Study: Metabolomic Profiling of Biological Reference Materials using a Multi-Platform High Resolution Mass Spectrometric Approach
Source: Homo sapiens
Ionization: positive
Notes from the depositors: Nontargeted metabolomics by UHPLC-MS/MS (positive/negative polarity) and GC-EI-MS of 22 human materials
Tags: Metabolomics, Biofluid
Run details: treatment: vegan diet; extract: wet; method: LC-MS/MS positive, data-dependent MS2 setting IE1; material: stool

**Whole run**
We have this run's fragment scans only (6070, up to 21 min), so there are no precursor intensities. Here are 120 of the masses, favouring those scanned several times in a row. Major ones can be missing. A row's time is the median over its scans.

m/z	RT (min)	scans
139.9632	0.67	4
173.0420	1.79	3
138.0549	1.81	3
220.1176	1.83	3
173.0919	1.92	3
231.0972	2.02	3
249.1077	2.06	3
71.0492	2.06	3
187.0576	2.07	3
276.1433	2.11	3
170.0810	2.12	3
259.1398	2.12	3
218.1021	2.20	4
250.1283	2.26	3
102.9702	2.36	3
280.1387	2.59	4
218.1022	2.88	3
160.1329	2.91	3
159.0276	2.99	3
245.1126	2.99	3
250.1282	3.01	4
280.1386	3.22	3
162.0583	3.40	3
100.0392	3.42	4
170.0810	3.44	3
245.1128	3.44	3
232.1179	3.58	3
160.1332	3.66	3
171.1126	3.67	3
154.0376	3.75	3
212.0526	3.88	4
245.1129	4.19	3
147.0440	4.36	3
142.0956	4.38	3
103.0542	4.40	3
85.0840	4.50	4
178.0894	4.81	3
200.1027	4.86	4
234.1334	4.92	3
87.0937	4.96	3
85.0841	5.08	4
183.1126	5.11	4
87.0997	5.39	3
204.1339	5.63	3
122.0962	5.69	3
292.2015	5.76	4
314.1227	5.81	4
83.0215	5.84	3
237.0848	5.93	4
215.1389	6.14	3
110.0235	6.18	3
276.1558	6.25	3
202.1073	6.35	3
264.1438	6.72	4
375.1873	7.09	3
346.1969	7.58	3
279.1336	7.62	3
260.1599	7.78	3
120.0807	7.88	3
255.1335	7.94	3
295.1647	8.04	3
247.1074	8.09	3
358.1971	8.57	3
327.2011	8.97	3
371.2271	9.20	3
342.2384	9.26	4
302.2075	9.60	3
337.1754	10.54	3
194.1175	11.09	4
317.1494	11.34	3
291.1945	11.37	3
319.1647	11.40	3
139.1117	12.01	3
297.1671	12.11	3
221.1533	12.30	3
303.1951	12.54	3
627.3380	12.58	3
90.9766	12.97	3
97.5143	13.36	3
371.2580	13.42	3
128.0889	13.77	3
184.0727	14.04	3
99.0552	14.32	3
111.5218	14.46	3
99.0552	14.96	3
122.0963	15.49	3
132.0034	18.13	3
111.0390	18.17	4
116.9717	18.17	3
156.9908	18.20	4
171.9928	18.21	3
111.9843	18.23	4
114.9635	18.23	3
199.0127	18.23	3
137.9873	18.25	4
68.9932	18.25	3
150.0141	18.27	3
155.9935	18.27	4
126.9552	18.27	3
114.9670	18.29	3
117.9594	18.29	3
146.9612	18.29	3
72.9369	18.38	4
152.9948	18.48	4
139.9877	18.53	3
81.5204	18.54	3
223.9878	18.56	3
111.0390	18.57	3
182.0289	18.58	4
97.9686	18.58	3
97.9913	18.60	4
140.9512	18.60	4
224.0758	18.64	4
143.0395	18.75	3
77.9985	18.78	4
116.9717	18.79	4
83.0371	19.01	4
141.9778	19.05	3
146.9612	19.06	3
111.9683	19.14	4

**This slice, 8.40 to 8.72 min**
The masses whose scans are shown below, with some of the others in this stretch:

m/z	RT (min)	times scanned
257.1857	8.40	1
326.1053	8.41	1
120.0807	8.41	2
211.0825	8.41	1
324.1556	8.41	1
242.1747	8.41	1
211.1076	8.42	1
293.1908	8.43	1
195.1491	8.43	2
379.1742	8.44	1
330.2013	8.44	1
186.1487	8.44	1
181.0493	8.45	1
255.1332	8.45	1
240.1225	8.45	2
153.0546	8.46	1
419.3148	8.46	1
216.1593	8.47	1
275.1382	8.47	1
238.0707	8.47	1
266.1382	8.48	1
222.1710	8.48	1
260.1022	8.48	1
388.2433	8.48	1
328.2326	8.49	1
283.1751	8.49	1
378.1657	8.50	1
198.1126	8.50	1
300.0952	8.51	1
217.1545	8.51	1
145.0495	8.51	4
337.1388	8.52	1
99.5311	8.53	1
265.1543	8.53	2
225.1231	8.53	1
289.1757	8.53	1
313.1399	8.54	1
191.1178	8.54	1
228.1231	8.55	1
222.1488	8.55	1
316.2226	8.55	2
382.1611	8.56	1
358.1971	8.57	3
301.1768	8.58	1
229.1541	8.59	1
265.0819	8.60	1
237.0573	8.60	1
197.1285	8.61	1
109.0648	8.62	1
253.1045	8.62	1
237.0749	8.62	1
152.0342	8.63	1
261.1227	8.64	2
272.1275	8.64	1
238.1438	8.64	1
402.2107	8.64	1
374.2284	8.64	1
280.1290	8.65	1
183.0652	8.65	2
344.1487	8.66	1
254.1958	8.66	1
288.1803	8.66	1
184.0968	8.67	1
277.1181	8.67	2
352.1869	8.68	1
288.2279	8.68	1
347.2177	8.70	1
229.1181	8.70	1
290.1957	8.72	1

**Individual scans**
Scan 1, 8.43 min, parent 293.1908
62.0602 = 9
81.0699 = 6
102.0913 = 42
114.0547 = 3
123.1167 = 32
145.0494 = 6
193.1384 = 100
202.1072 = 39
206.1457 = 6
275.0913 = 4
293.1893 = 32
Fragments with one fitting formula: 123.1167 C9H15+, 102.0913 C5H12NO+, 81.0699 C6H9+, 62.0602 C2H8NO+.

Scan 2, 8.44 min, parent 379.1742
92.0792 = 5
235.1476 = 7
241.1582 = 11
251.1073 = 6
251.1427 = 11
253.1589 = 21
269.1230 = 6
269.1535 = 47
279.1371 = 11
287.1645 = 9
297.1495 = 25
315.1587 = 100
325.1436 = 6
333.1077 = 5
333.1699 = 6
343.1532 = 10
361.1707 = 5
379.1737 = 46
Ion C20H27O7+, likely [M+H]+ of C20H26O7; structure open. Likely class: Prenol lipids.
Structure candidates for C20H26O7 [M+H]+, most likely first: Gibberellin A99, C=C1CC23CC1(O)CCC2C1(C=O)CC(O)CC(C)(C(=O)O)C1C3C(=O)O, p=0.06; C=C1CC23CC1(O)CCC2C1(C=O)CCC(O)C(C)(C(=O)O)C1C3C(=O)O, p=0.06; none of these, p=0.88
Annotated peaks: 235.1476: C18H19+; 241.1582: C17H21O+; 251.1073: C17H15O2+; 251.1427: C18H19O+; 253.1589: C18H21O+; 269.1535: C18H21O2+; 279.1371: C19H19O2+; 287.1645: C18H23O3+ (loss of C2H4O4); 297.1495: C19H21O3+; 315.1587: C19H23O4+ (loss of CH2O2 + H2O); 325.1436: C20H21O4+ (loss of 3 H2O); 333.1699: C19H25O5+ (loss of CH2O2); 343.1532: C20H23O5+ (loss of 2 H2O); 379.1737: precursor

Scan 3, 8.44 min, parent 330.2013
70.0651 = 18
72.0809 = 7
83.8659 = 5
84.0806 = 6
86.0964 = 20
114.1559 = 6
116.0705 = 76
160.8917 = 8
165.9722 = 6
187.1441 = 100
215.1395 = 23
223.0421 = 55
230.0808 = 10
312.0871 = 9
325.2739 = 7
Ion C15H28N3O5+, likely [M+H]+ of C15H27N3O5; structure open. Likely class: Carboxylic acids and derivatives.
Structure candidates for C15H27N3O5 [M+H]+, most likely first: Thr-Ile-Pro, CCC(C)C(NC(=O)C(N)C(C)O)C(=O)N1CCCC1C(=O)O, p=0.17; Thr-Leu-Pro, CC(C)CC(NC(=O)C(N)C(C)O)C(=O)N1CCCC1C(=O)O, p=0.09; none of these, p=0.74
Annotated peaks: 70.0651: C4H8N+; 72.0809: C4H10N+; 84.0806: C5H10N+; 86.0964: C5H12N+; 116.0705: C5H10NO2+; 187.1441: C9H19N2O2+; 215.1395: C10H19N2O3+

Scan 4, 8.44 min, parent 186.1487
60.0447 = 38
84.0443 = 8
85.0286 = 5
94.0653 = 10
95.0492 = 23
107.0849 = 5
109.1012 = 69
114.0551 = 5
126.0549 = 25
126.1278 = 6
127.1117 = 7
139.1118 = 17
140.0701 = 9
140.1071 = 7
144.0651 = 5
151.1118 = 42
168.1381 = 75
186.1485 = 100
The ion is C10H20NO2+.
Annotated peaks: 60.0447: C2H6NO+; 84.0443: C4H6NO+; 85.0286: C4H5O2+; 94.0653: C6H8N+; 95.0492: C6H7O+; 107.0849: C8H11+; 109.1012: C8H13+ (loss of C2H7NO2); 114.0551: C5H8NO2+ (loss of C5H12); 126.1278: C8H16N+ (loss of C2H4O2); 127.1117: C8H15O+ (loss of C2H5NO); 139.1118: C9H15O+ (loss of CH5NO); 140.1071: C8H14NO+ (loss of C2H6O); 151.1118: C10H15O+ (loss of H2O + NH3); 168.1381: C10H18NO+ (loss of H2O); 186.1485: precursor

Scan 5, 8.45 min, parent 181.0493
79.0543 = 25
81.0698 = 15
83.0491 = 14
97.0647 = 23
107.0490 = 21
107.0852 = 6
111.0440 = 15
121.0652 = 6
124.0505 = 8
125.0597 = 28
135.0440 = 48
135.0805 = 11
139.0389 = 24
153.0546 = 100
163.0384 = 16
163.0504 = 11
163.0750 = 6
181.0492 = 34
The ion is C9H9O4+.
Annotated peaks: 79.0543: C6H7+; 81.0698: C6H9+ (loss of C3O4); 83.0491: C5H7O+ (loss of C4H2O3); 97.0647: C6H9O+ (loss of C3O3); 107.0490: C7H7O+ (loss of C2H2O3); 111.0440: C6H7O2+ (loss of C3H2O2); 125.0597: C7H9O2+ (loss of C2O2); 135.0440: C8H7O2+ (loss of CH2O2); 139.0389: C7H7O3+ (loss of C2H2O); 153.0546: C8H9O3+ (loss of CO); 163.0384: C9H7O3+ (loss of H2O); 181.0492: precursor

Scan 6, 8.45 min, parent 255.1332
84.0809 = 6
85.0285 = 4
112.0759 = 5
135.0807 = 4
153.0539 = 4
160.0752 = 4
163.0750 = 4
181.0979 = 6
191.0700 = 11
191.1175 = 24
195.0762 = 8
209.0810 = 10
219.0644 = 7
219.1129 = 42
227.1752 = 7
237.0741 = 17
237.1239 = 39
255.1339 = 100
Tentative composition C12H19N2O4+.
Structure candidates for C12H18N2O4 [M+H]+, most likely first: pyrraline, NC(CCCCn1c(C=O)ccc1CO)C(=O)O, p=0.14; none of these, p=0.86
Annotated peaks: 84.0809: C5H10N+; 85.0285: C4H5O2+; 112.0759: C6H10NO+; 135.0807: C9H11O+; 153.0539: C8H9O3+; 160.0752: C10H10NO+; 163.0750: C10H11O2+ (loss of C2H8N2O2); 181.0979: C9H13N2O2+ (loss of C3H6O2); 191.0700: C11H11O3+; 191.1175: C11H15N2O+ (loss of CH2O2 + H2O); 195.0762: C9H11N2O3+ (loss of C3H8O); 209.0810: C11H13O4+ (loss of CH6N2); 219.1129: C12H15N2O2+ (loss of 2 H2O); 237.1239: C12H17N2O3+ (loss of H2O); 255.1339: precursor

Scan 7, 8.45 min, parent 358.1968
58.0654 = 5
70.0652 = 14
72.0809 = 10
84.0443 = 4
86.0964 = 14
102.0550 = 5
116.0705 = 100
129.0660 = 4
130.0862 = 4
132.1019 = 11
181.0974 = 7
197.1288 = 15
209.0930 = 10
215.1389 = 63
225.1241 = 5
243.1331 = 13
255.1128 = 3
Ion C16H28N3O6+, likely [M+H]+ of C16H27N3O6; structure open. Likely class: Carboxylic acids and derivatives.
Structure candidates for C16H27N3O6 [M+H]+, most likely first: Glu-Leu-Pro, CC(C)CC(NC(=O)C(N)CCC(=O)O)C(=O)N1CCCC1C(=O)O, p=0.09; Ile-Glu-Pro, CCC(C)C(N)C(=O)NC(CCC(=O)O)C(=O)N1CCCC1C(=O)O, p=0.05; Leu-Glu-Pro, CC(C)CC(N)C(=O)NC(CCC(=O)O)C(=O)N1CCCC1C(=O)O, p=0.04; Glu-Ile-Pro, CCC(C)C(NC(=O)C(N)CCC(=O)O)C(=O)N1CCCC1C(=O)O, p=0.03; none of these, p=0.79
Annotated peaks: 58.0654: C3H8N+; 70.0652: C4H8N+; 72.0809: C4H10N+; 86.0964: C5H12N+; 102.0550: C4H8NO2+; 116.0705: C5H10NO2+; 129.0660: C5H9N2O2+; 130.0862: C6H12NO2+; 132.1019: C6H14NO2+; 181.0974: C9H13N2O2+; 197.1288: C10H17N2O2+; 209.0930: C10H13N2O3+; 215.1389: C10H19N2O3+; 225.1241: C11H17N2O3+; 243.1331: C11H19N2O4+

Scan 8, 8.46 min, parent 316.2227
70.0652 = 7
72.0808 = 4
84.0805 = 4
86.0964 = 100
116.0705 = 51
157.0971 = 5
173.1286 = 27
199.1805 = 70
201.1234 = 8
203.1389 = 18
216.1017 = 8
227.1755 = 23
Ion C15H30N3O4+, likely [M+H]+ of C15H29N3O4; structure open.
Annotated peaks: 70.0652: C4H8N+; 86.0964: C5H12N+; 116.0705: C5H10NO2+; 157.0971: C7H13N2O2+; 173.1286: C8H17N2O2+; 199.1805: C11H23N2O+; 201.1234: C9H17N2O3+; 203.1389: C9H19N2O3+; 227.1755: C12H23N2O2+ (loss of C3H7NO2)

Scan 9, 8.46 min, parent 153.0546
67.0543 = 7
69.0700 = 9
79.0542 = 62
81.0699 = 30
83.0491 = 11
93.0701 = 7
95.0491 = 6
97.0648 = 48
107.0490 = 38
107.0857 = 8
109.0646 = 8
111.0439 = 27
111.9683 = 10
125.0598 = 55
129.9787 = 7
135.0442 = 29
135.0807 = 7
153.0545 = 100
The ion is C8H9O3+.
Annotated peaks: 67.0543: C5H7+ (loss of C3H2O3); 69.0700: C5H9+ (loss of C3O3); 79.0542: C6H7+ (loss of C2H2O3); 81.0699: C6H9+ (loss of C2O3); 83.0491: C5H7O+ (loss of C3H2O2); 95.0491: C6H7O+ (loss of C2H2O2); 97.0648: C6H9O+ (loss of C2O2); 107.0490: C7H7O+ (loss of CH2O2); 109.0646: C7H9O+ (loss of CO2); 111.0439: C6H7O2+ (loss of C2H2O); 125.0598: C7H9O2+ (loss of CO); 135.0442: C8H7O2+ (loss of H2O); 153.0545: precursor

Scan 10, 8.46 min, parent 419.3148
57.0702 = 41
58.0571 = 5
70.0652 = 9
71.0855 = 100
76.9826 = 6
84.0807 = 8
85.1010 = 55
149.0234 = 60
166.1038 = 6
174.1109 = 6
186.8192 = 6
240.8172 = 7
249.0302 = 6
Ion C26H43O4+, likely [M+H]+ of C26H42O4; structure open. Likely class: Benzene and substituted derivatives.
Annotated peaks: 57.0702: C4H9+; 71.0855: C5H11+; 85.1010: C6H13+; 149.0234: C8H5O3+

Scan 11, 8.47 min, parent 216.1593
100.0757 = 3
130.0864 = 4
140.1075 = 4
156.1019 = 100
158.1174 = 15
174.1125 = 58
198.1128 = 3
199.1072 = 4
Ion C11H22NO3+, likely [M+H]+ of C11H21NO3; structure open.
Structure candidates for C11H21NO3 [M+H]+, most likely first: CCC(C)C(NC(C)CC(C)=O)C(=O)O, p=0.27; CCC=CCCCNC(C(=O)O)C(C)O, p=0.17; CC(=O)CC(C)NC(CC(C)C)C(=O)O, p=0.15; CC(=O)CC(C)NCCCCCC(=O)O, p=0.06; none of these, p=0.35
Annotated peaks: 130.0864: C6H12NO2+ (loss of C5H10O); 156.1019: C8H14NO2+ (loss of C3H8O); 158.1174: C8H16NO2+ (loss of C3H6O); 174.1125: C8H16NO3+ (loss of C3H6)

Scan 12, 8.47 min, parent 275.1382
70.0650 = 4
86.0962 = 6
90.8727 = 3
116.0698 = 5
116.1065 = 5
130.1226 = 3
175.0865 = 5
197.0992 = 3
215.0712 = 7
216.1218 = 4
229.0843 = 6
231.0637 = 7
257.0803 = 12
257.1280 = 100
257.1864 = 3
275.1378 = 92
Tentative composition C15H19N2O3+.
Annotated peaks: 70.0650: C4H8N+; 86.0962: C5H12N+; 116.0698: C5H10NO2+; 116.1065: C6H14NO+; 175.0865: C10H11N2O+; 257.1280: C15H17N2O2+ (loss of H2O); 275.1378: precursor

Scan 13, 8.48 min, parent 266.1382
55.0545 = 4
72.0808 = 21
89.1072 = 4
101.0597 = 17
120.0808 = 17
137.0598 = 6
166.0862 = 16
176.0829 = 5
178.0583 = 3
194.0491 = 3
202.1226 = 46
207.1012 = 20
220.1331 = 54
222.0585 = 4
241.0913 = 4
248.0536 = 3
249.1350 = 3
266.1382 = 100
The ion is C14H20NO4+. Likely class: Carboxylic acids and derivatives.
Annotated peaks: 55.0545: C4H7+; 72.0808: C4H10N+; 101.0597: C5H9O2+; 120.0808: C8H10N+; 137.0598: C8H9O2+; 166.0862: C9H12NO2+; 202.1226: C13H16NO+ (loss of CH2O2 + H2O); 207.1012: C12H15O3+ (loss of C2H5NO); 220.1331: C13H18NO2+ (loss of CH2O2); 266.1382: precursor

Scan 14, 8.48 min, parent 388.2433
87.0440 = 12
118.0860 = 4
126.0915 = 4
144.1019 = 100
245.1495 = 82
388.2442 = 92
Formula candidates: C18H34N3O6+ 0.52. The first would be C18H33N3O6 as [M+H]+. Assuming C18H34N3O6+: fragment formulas: 245.1495 C11H21N2O4+, 144.1019 C7H14NO2+, 126.0915 C7H12NO+, 87.0440 C4H7O2+.

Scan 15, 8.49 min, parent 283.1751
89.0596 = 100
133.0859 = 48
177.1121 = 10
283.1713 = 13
Level 2: Hexaethylene glycol | C12H26O7 | [M+H]+ | OCCOCCOCCOCCOCCOCCO. (Organic oxygen compounds / Organooxygen compounds).
Annotated peaks: 89.0596: C4H9O2+; 133.0859: C6H13O3+; 177.1121: C8H17O4+

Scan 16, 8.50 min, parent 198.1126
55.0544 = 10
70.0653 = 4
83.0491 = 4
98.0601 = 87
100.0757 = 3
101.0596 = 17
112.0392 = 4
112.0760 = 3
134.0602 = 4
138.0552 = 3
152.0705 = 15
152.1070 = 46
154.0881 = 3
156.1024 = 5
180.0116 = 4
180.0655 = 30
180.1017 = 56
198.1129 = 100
The ion is C10H16NO3+.
Structure candidates for C10H15NO3 [M+H]+, most likely first: 5-(pent-4-ynoylamino)pentanoic acid, C#CCCC(=O)NCCCCC(=O)O, p=0.24; none of these, p=0.76
Annotated peaks: 55.0544: C4H7+; 70.0653: C4H8N+; 83.0491: C5H7O+; 98.0601: C5H8NO+; 101.0596: C5H9O2+ (loss of C5H7NO); 112.0392: C5H6NO2+ (loss of C5H10O); 134.0602: C8H8NO+; 152.0705: C8H10NO2+ (loss of C2H6O); 152.1070: C9H14NO+ (loss of CH2O2); 156.1024: C8H14NO2+ (loss of C2H2O); 180.1017: C10H14NO2+ (loss of H2O); 198.1129: precursor

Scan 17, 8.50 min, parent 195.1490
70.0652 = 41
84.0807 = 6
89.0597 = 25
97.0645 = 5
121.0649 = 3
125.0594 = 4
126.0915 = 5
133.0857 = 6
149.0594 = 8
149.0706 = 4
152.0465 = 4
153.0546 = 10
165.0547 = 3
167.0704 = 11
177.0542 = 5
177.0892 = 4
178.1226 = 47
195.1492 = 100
Tentative composition C11H19N2O+.
Annotated peaks: 70.0652: C4H8N+; 84.0807: C5H10N+; 97.0645: C6H9O+ (loss of C5H10N2); 121.0649: C8H9O+ (loss of C3H10N2); 126.0915: C7H12NO+ (loss of C4H7N); 178.1226: C11H16NO+ (loss of NH3); 195.1492: precursor

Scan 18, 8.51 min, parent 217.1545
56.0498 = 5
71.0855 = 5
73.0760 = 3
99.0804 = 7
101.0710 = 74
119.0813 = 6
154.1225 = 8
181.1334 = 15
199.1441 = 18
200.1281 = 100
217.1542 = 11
Ion C10H21N2O3+, likely [M+H]+ of C10H20N2O3; structure open. Likely class: Carboxylic acids and derivatives.
Structure candidates for C10H20N2O3 [M+H]+, most likely first: CCCCCC(=O)NC(CCN)C(=O)O (in silico), p=0.22; none of these, p=0.78
Annotated peaks: 56.0498: C3H6N+; 71.0855: C5H11+; 99.0804: C6H11O+; 101.0710: C4H9N2O+; 119.0813: C4H11N2O2+ (loss of C6H10O); 154.1225: C9H16NO+ (loss of CH5NO2); 181.1334: C10H17N2O+ (loss of 2 H2O); 199.1441: C10H19N2O2+ (loss of H2O); 200.1281: C10H18NO3+ (loss of NH3); 217.1542: precursor

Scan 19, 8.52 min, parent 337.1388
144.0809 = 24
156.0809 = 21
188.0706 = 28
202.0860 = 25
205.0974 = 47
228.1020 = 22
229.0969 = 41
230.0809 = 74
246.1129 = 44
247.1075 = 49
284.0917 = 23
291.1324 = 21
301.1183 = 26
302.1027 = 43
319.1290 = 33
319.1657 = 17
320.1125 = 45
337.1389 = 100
Ion C16H21N2O6+, likely [M+H]+ of C16H20N2O6; structure open.
Structure candidates for C16H20N2O6 [M+H]+, most likely first: NC(Cc1c(C2OCC(O)C(O)C2O)[nH]c2ccccc12)C(=O)O, p=0.13; NC(Cc1cn(C2OC(CO)C(O)C2O)c2ccccc12)C(=O)O (in silico), p=0.06; NC(Cc1cn(C2OCC(O)C(O)C2O)c2ccccc12)C(=O)O, p=0.04; NC(Cc1c(C2OC(CO)C(O)C2O)[nH]c2ccccc12)C(=O)O (in silico), p=0.04; none of these, p=0.73
Annotated peaks: 144.0809: C10H10N+; 156.0809: C11H10N+; 188.0706: C11H10NO2+; 202.0860: C12H12NO2+; 205.0974: C11H13N2O2+; 228.1020: C14H14NO2+; 229.0969: C13H13N2O2+; 230.0809: C13H12NO3+; 246.1129: C14H16NO3+ (loss of C2H5NO3); 247.1075: C13H15N2O3+ (loss of C3H6O3); 284.0917: C16H14NO4+ (loss of 2 H2O + NH3); 301.1183: C16H17N2O4+ (loss of 2 H2O); 302.1027: C16H16NO5+ (loss of H2O + NH3); 319.1290: C16H19N2O5+ (loss of H2O); 320.1125: C16H18NO6+ (loss of NH3); 337.1389: precursor

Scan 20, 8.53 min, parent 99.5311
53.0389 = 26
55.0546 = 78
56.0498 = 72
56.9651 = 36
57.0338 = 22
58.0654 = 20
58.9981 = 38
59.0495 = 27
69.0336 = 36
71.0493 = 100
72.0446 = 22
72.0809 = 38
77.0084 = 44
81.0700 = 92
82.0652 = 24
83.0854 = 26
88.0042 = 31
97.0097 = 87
Unknown.

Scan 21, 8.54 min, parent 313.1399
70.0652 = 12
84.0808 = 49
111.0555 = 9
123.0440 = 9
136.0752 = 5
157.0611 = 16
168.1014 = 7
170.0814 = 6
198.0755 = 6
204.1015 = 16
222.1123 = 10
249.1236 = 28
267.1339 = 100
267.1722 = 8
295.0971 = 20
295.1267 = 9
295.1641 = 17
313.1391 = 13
Ion C14H21N2O6+, likely [M+H]+ of C14H20N2O6; structure open. Likely class: Carboxylic acids and derivatives.
Annotated peaks: 70.0652: C4H8N+; 84.0808: C5H10N+; 111.0555: C5H7N2O+; 123.0440: C7H7O2+; 136.0752: C8H10NO+; 157.0611: C6H9N2O3+; 168.1014: C9H14NO2+; 170.0814: C8H12NO3+; 198.0755: C9H12NO4+; 204.1015: C12H14NO2+; 222.1123: C12H16NO3+ (loss of C2H5NO3); 249.1236: C13H17N2O3+ (loss of CH2O2 + H2O); 267.1339: C13H19N2O4+ (loss of CH2O2); 313.1391: precursor

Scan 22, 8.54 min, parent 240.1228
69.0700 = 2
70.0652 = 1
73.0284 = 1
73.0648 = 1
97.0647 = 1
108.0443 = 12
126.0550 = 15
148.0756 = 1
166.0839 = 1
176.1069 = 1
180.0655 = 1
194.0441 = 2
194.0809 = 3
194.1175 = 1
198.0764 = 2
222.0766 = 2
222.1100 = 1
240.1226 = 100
The ion is C12H18NO4+.
Annotated peaks: 69.0700: C5H9+; 70.0652: C4H8N+; 73.0284: C3H5O2+; 73.0648: C4H9O+; 97.0647: C6H9O+; 108.0443: C6H6NO+; 126.0550: C6H8NO2+; 148.0756: C9H10NO+ (loss of C3H8O3); 176.1069: C11H14NO+ (loss of CH2O2 + H2O); 180.0655: C9H10NO3+ (loss of C3H8O); 194.0809: C10H12NO3+ (loss of C2H6O); 194.1175: C11H16NO2+ (loss of CH2O2); 198.0764: C9H12NO4+ (loss of C3H6); 240.1226: precursor

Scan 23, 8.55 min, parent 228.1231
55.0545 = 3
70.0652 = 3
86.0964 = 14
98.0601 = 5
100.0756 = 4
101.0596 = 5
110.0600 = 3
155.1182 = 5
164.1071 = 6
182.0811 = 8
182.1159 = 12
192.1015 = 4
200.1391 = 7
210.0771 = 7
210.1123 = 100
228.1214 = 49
Ion C11H18NO4+, likely [M+H]+ of C11H17NO4; structure open.
Annotated peaks: 86.0964: C5H12N+; 98.0601: C5H8NO+; 100.0756: C5H10NO+; 101.0596: C5H9O2+; 164.1071: C10H14NO+ (loss of CH2O2 + H2O); 182.0811: C9H12NO3+ (loss of C2H6O); 192.1015: C11H14NO2+ (loss of 2 H2O); 210.1123: C11H16NO3+ (loss of H2O); 228.1214: precursor

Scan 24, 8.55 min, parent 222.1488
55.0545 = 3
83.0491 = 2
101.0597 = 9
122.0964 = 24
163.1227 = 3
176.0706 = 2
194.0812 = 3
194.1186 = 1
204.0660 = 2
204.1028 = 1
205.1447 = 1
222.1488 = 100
The ion is C13H20NO2+.
Structure candidates for C13H20NO2 [M]+, most likely first: Cc1cc(C)[n+](CCCCC(=O)O)c(C)c1 (in silico), p=0.14; none of these, p=0.86
Annotated peaks: 55.0545: C4H7+; 83.0491: C5H7O+; 101.0597: C5H9O2+; 122.0964: C8H12N+; 222.1488: precursor

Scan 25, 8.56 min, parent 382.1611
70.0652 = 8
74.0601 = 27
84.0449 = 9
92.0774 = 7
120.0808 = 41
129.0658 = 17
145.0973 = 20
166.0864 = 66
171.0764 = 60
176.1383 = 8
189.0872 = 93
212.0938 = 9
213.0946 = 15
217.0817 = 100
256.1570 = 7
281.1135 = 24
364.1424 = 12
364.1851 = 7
[M+H]+ of C17H23N3O7; a weak lead is Thr-Asp-Phe, CC(O)C(N)C(=O)NC(CC(=O)O)C(=O)NC(Cc1ccccc1)C(=O)O or something close to it. Likely class: Polypeptides.
Annotated peaks: 70.0652: C4H8N+; 74.0601: C3H8NO+; 84.0449: C4H6NO+; 120.0808: C8H10N+; 129.0658: C5H9N2O2+; 145.0973: C6H13N2O2+; 166.0864: C9H12NO2+; 171.0764: C7H11N2O3+; 189.0872: C7H13N2O4+; 217.0817: C8H13N2O5+; 281.1135: C13H17N2O5+

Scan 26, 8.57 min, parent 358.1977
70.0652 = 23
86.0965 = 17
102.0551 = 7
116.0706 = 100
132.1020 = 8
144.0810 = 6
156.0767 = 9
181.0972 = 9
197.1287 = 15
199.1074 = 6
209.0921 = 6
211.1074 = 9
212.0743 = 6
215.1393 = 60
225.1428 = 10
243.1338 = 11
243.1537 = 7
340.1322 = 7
Ion C16H28N3O6+, likely [M+H]+ of C16H27N3O6; structure open. Likely class: Carboxylic acids and derivatives.
Structure candidates for C16H27N3O6 [M+H]+, most likely first: Glu-Leu-Pro, CC(C)CC(NC(=O)C(N)CCC(=O)O)C(=O)N1CCCC1C(=O)O, p=0.09; Ile-Glu-Pro, CCC(C)C(N)C(=O)NC(CCC(=O)O)C(=O)N1CCCC1C(=O)O, p=0.05; Leu-Glu-Pro, CC(C)CC(N)C(=O)NC(CCC(=O)O)C(=O)N1CCCC1C(=O)O, p=0.04; Glu-Ile-Pro, CCC(C)C(NC(=O)C(N)CCC(=O)O)C(=O)N1CCCC1C(=O)O, p=0.03; none of these, p=0.79
Annotated peaks: 70.0652: C4H8N+; 86.0965: C5H12N+; 102.0551: C4H8NO2+; 116.0706: C5H10NO2+; 132.1020: C6H14NO2+; 144.0810: C10H10N+; 156.0767: C6H10N3O2+; 181.0972: C9H13N2O2+; 197.1287: C10H17N2O2+; 199.1074: C9H15N2O3+; 209.0921: C10H13N2O3+; 211.1074: C10H15N2O3+; 215.1393: C10H19N2O3+; 243.1338: C11H19N2O4+

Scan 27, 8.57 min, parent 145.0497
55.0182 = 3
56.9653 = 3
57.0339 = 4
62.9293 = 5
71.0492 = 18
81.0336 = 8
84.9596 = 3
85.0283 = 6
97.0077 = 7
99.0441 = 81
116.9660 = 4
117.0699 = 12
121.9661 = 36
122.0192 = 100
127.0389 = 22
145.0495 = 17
The ion is C6H9O4+.

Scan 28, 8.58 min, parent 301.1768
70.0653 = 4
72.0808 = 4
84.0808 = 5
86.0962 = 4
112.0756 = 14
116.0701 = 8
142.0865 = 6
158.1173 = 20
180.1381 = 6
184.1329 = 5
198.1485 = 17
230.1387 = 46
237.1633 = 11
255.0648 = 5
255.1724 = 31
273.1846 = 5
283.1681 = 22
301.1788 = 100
Precursor loses CH2O2 to 255.1724. Fragments with one fitting formula: 158.1173 C8H16NO2+, 142.0865 C7H12NO2+, 116.0701 C5H10NO2+, 112.0756 C6H10NO+, 86.0962 C5H12N+, 84.0808 C5H10N+, 72.0808 C4H10N+, 70.0653 C4H8N+.

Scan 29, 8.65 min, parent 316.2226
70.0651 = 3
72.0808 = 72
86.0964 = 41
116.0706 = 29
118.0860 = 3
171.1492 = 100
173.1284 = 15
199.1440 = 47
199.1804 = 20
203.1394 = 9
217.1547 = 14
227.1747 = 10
[M+H]+ of C15H29N3O4; probably CC(C)C(N)C(=O)NC(C(=O)NC(C(=O)O)C(C)C)C(C)C or a near isomer. Likely class: Polypeptides.
Annotated peaks: 72.0808: C4H10N+; 86.0964: C5H12N+; 116.0706: C5H10NO2+; 171.1492: C9H19N2O+; 173.1284: C8H17N2O2+; 199.1440: C10H19N2O2+; 199.1804: C11H23N2O+; 203.1394: C9H19N2O3+; 217.1547: C10H21N2O3+ (loss of C5H9NO); 227.1747: C12H23N2O2+ (loss of C3H7NO2)

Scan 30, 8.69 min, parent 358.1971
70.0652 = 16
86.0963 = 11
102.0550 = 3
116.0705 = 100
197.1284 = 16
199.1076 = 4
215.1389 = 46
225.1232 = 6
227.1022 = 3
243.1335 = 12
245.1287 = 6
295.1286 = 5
Ion C16H28N3O6+, likely [M+H]+ of C16H27N3O6; structure open. Likely class: Carboxylic acids and derivatives.
Structure candidates for C16H27N3O6 [M+H]+, most likely first: Glu-Leu-Pro, CC(C)CC(NC(=O)C(N)CCC(=O)O)C(=O)N1CCCC1C(=O)O, p=0.09; Ile-Glu-Pro, CCC(C)C(N)C(=O)NC(CCC(=O)O)C(=O)N1CCCC1C(=O)O, p=0.05; Leu-Glu-Pro, CC(C)CC(N)C(=O)NC(CCC(=O)O)C(=O)N1CCCC1C(=O)O, p=0.04; Glu-Ile-Pro, CCC(C)C(NC(=O)C(N)CCC(=O)O)C(=O)N1CCCC1C(=O)O, p=0.03; none of these, p=0.79
Annotated peaks: 70.0652: C4H8N+; 86.0963: C5H12N+; 116.0705: C5H10NO2+; 197.1284: C10H17N2O2+; 215.1389: C10H19N2O3+; 225.1232: C11H17N2O3+; 243.1335: C11H19N2O4+; 245.1287: C14H17N2O2+; 295.1286: C14H19N2O5+

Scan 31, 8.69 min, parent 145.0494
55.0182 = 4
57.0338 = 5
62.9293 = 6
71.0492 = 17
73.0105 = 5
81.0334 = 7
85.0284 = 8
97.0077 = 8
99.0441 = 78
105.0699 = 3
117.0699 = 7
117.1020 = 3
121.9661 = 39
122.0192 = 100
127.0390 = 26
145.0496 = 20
The ion is C6H9O4+.

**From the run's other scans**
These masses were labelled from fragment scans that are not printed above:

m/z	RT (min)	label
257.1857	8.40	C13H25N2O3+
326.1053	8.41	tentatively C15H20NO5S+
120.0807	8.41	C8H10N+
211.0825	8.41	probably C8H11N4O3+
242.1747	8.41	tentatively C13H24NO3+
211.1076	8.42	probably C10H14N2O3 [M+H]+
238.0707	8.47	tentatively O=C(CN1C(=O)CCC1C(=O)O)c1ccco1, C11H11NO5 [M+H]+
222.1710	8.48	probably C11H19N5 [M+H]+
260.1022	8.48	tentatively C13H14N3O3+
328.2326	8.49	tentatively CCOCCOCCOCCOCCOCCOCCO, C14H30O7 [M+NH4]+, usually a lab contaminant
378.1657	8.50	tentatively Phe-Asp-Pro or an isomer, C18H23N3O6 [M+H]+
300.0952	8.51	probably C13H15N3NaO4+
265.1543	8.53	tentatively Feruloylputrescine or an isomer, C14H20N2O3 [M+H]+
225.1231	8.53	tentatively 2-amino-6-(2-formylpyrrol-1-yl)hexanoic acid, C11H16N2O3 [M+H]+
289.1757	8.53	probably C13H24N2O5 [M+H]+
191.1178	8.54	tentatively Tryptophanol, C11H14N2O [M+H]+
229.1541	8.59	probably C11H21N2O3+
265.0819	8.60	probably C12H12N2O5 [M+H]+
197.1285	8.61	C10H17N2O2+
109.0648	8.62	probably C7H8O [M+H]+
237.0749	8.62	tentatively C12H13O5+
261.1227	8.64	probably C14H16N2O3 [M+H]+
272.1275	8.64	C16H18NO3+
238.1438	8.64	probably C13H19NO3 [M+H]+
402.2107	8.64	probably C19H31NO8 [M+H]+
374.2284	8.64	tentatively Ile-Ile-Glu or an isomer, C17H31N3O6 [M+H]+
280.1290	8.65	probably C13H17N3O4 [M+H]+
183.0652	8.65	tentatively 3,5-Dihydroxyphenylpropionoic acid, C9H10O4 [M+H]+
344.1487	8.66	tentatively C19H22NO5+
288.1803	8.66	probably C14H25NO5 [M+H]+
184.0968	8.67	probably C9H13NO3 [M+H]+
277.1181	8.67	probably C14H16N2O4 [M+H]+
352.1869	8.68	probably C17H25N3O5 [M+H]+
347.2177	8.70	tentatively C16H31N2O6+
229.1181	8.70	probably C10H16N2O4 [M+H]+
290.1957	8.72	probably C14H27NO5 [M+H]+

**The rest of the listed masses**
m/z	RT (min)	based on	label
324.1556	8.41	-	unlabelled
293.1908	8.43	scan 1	unlabelled
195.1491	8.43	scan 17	tentatively C11H19N2O+
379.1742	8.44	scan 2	probably C20H26O7 [M+H]+
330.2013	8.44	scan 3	probably C15H27N3O5 [M+H]+
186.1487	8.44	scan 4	C10H20NO2+
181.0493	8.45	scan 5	C9H9O4+
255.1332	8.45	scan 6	tentatively C12H19N2O4+
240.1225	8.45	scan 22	C12H18NO4+
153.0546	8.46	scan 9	C8H9O3+
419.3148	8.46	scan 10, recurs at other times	probably C26H42O4 [M+H]+ (perhaps background, or a peak's tail)
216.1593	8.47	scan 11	probably C11H21NO3 [M+H]+
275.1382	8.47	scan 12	tentatively C15H19N2O3+
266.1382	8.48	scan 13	C14H20NO4+
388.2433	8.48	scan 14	unlabelled
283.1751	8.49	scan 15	putatively Hexaethylene glycol, C12H26O7 [M+H]+, usually a lab contaminant
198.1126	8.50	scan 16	C10H16NO3+
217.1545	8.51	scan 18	probably C10H20N2O3 [M+H]+
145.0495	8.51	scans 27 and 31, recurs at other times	probably C6H9O4+ (perhaps background, or a peak's tail)
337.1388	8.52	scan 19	probably C16H20N2O6 [M+H]+
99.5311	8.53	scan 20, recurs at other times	unlabelled (perhaps background, or a peak's tail)
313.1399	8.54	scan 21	probably C14H20N2O6 [M+H]+
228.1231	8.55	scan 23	probably C11H17NO4 [M+H]+
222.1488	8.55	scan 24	C13H20NO2+
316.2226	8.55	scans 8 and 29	likely CC(C)C(N)C(=O)NC(C(=O)NC(C(=O)O)C(C)C)C(C)C or an isomer, C15H29N3O4 [M+H]+
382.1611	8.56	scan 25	tentatively Thr-Asp-Phe or an isomer, C17H23N3O7 [M+H]+
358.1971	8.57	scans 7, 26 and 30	probably C16H27N3O6 [M+H]+
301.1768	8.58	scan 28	unlabelled
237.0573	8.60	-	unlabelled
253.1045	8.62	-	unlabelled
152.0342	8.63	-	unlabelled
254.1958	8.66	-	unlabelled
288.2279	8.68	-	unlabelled